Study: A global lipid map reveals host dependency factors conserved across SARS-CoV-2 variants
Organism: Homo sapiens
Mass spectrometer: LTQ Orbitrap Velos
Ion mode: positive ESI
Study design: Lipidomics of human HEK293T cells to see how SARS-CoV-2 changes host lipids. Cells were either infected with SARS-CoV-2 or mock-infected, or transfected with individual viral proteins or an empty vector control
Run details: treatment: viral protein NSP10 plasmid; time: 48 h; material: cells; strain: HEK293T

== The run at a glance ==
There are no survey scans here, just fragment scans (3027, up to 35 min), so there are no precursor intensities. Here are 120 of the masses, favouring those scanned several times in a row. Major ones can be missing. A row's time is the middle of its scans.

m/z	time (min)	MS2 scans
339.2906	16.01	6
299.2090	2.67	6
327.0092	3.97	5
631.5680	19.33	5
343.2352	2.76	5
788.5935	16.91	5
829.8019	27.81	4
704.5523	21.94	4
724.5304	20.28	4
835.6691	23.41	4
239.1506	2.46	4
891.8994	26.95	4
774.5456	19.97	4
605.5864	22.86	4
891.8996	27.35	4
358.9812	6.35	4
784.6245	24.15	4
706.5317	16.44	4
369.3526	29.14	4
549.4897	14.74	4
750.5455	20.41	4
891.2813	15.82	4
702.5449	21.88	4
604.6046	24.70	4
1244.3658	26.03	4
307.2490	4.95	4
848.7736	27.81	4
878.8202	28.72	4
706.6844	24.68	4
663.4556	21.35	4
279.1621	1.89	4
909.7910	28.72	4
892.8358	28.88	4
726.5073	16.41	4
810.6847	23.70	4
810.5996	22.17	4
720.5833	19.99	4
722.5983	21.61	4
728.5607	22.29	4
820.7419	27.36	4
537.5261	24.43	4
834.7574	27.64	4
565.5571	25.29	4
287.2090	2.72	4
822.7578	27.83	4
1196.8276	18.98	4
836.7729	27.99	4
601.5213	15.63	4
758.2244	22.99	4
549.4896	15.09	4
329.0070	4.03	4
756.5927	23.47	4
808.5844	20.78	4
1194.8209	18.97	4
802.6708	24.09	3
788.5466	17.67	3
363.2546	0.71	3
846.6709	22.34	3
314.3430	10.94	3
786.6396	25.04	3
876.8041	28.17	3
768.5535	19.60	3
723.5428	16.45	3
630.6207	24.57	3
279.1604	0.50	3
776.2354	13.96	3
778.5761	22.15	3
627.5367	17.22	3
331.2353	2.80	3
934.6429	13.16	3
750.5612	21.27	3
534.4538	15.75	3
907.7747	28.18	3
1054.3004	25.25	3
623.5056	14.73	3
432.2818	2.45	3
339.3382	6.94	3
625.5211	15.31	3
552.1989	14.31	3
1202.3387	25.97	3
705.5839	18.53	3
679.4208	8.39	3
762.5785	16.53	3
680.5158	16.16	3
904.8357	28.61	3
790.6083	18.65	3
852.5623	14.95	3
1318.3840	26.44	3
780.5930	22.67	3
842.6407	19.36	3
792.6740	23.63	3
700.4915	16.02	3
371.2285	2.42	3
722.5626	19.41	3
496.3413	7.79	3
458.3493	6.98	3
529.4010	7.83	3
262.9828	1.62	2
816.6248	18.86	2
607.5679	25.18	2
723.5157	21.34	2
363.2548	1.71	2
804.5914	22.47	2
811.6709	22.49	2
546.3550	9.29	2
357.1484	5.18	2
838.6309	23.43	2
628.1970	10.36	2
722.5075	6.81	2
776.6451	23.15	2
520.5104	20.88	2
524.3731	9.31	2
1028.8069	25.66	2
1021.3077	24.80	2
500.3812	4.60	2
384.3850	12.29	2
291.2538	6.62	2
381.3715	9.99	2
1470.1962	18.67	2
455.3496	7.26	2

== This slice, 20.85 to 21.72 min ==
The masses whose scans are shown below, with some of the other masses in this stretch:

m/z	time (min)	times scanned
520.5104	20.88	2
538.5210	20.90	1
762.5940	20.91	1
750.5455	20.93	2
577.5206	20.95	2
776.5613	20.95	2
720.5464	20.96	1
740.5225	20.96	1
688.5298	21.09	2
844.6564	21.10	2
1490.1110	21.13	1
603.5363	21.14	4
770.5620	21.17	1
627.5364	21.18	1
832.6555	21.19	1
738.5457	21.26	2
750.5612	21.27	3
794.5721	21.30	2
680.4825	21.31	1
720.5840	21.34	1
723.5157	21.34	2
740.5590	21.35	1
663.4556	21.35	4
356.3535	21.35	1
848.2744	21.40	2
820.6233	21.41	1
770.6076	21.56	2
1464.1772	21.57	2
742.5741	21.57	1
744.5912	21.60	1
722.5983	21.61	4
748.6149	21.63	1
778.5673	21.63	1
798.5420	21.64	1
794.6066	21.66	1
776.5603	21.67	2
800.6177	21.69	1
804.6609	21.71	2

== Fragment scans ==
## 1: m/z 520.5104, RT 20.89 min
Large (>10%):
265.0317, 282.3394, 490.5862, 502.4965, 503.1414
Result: Tentative composition C34H66NO2+. This scan alone may not settle the call. Much of the strong signal is not assigned to this ion.

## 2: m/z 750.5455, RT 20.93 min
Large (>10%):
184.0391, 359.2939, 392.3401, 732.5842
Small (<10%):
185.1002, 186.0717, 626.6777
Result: Tentative composition C43H77NO7P+.

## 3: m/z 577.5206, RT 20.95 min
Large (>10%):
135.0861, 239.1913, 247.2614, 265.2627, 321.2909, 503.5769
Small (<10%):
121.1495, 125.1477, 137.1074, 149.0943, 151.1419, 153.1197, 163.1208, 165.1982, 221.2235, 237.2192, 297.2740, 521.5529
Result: Ion formula C37H69O4+; adduct and structure open. This scan alone may not settle the call. Much of the strong signal is not assigned to this ion.

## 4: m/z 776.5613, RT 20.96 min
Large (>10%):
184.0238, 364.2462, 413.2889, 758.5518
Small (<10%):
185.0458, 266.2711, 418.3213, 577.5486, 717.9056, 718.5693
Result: Tentative composition C45H79NO7P+.

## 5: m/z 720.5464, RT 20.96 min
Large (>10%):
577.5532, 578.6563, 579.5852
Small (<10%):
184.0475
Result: Tentative composition C39H77NO8P+. The selected precursor is its M+2 isotope peak.

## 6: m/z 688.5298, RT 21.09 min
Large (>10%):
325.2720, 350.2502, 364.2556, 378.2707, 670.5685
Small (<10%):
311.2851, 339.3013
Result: Tentative composition C38H75NO7P+. This scan alone may not settle the call.

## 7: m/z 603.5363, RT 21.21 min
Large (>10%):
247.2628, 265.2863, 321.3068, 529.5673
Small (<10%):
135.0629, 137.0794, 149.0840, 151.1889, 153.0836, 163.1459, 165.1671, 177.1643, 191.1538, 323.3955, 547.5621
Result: Ion formula C39H71O4+; adduct and structure open. This scan alone may not settle the call.

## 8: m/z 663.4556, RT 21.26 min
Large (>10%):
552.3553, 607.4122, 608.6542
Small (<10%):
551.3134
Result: Ion formula C42H64O4P+; adduct and structure open. This scan alone may not settle the call. Much of the strong signal is not assigned to this ion.

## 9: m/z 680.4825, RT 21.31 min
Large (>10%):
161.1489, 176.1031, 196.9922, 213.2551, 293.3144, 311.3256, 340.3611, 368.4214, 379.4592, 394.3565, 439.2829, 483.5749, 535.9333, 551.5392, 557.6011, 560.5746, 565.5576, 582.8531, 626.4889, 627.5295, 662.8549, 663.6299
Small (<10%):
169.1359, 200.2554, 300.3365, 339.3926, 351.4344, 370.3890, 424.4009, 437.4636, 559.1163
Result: Tentative composition C42H67NO4P+. This ion alone may not settle the call. Much of the strong signal is not assigned to this ion.

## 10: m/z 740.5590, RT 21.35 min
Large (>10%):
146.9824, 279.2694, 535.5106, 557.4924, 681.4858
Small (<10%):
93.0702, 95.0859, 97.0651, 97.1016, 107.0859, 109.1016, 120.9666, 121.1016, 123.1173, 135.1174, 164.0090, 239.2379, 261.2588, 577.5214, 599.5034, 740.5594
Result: Likely formula C40H80NO7P ([M+Na]+, ion C40H80NNaO7P+). Class: Glycerophospholipids.
Fragment ions: 95.0859 = C7H11+; 97.0651 = C6H9O+; 97.1016 = C7H13+; 109.1016 = C8H13+; 121.1016 = C9H13+; 135.1174 = C10H15+; 146.9824 = C2H5NaO4P+; 164.0090 = C2H8NNaO4P+; 279.2694 = C19H35O+; 535.5106 = C35H67O3+; 557.4924 = C35H66NaO3+ (loss of C5H14NO4P); 577.5214 = C37H69O4+; 681.4858 = C37H71NaO7P+ (loss of C3H9N); 740.5594 = precursor

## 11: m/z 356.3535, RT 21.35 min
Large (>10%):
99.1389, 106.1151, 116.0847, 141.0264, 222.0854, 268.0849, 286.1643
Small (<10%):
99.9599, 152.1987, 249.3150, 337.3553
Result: Tentative composition C22H46NO2+. Much of the strong signal is not assigned to this ion.

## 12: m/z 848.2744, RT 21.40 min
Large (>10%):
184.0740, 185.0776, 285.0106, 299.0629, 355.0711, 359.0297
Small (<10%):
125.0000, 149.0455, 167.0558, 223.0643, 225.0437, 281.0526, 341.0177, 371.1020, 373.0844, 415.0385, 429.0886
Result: Reads as siloxane background ion.

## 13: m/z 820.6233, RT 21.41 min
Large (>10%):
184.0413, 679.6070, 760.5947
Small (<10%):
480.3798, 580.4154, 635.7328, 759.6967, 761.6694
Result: Tentative composition C48H87NO7P+. This scan alone may not settle the call. Much of the strong signal is not assigned to this ion.

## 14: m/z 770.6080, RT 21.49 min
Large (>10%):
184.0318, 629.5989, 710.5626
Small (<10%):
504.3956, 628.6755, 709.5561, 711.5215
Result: Tentative composition C44H85NO7P+.

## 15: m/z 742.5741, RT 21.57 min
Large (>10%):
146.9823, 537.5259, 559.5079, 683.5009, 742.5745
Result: Likely formula C40H82NO7P ([M+Na]+, ion C40H82NNaO7P+). Class: Glycerophospholipids.
Fragment ions: 146.9823 = C2H5NaO4P+; 537.5259 = C35H69O3+; 559.5079 = C35H68NaO3+ (loss of C5H14NO4P); 683.5009 = C37H73NaO7P+ (loss of C3H9N); 742.5745 = precursor

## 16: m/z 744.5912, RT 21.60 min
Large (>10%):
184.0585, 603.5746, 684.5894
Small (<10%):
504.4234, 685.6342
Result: Tentative composition C42H83NO7P+. This scan alone may not settle the call.

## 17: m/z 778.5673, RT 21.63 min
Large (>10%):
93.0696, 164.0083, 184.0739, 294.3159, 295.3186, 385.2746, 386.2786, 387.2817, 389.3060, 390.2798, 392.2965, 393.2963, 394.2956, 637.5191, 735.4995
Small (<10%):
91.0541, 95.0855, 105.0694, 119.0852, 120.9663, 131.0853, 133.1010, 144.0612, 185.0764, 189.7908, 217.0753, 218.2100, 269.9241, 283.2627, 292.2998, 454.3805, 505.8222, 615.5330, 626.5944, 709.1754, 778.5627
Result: Tentative composition C45H79NO7P+. The selected precursor is its M+2 isotope peak.

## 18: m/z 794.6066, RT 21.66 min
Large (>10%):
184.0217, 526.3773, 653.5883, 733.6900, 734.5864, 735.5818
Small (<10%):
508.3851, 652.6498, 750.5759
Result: Tentative composition C46H85NO7P+. This scan alone may not settle the call. Much of the strong signal is not assigned to this ion.

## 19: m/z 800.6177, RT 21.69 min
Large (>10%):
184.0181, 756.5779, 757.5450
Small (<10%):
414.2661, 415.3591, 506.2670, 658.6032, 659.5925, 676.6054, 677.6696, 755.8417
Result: Tentative composition C45H87NO8P+. Much of the strong signal is not assigned to this ion.

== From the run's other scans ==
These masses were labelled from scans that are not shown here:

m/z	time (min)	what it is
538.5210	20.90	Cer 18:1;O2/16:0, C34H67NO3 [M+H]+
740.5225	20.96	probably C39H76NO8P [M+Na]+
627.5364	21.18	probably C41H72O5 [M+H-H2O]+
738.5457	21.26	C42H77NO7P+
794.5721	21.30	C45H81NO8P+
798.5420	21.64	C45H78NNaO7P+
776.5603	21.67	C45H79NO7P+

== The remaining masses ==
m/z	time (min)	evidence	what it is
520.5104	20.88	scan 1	tentatively C34H66NO2+ (the spectrum may be mixed)
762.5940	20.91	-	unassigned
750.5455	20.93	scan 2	tentatively C43H77NO7P+
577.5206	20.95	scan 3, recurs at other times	probably C37H69O4+ (the spectrum may be mixed) (perhaps background, or a peak's tail)
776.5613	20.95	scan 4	tentatively C45H79NO7P+
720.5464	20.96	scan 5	perhaps an isotope peak of C39H77NO8P+
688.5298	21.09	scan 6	tentatively C38H75NO7P+
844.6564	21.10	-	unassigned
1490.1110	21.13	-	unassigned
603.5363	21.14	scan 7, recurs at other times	probably C39H71O4+ (perhaps background, or a peak's tail)
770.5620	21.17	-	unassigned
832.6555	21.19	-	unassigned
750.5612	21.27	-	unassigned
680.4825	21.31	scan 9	tentatively C42H67NO4P+ (the spectrum may be mixed)
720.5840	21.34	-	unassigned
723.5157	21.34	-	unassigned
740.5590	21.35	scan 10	probably C40H80NO7P [M+Na]+
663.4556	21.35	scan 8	probably C42H64O4P+ (the spectrum may be mixed)
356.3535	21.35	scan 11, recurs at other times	tentatively C22H46NO2+ (the spectrum may be mixed) (perhaps background, or a peak's tail)
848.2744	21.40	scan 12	probably a siloxane background ion
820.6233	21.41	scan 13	tentatively C48H87NO7P+ (the spectrum may be mixed)
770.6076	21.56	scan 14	tentatively C44H85NO7P+
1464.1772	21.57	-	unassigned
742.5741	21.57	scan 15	probably C40H82NO7P [M+Na]+
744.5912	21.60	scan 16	tentatively C42H83NO7P+
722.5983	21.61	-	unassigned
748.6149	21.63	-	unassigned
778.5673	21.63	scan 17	perhaps an isotope peak of C45H79NO7P+
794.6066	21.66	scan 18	tentatively C46H85NO7P+ (the spectrum may be mixed)
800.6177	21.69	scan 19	tentatively C45H87NO8P+ (the spectrum may be mixed)
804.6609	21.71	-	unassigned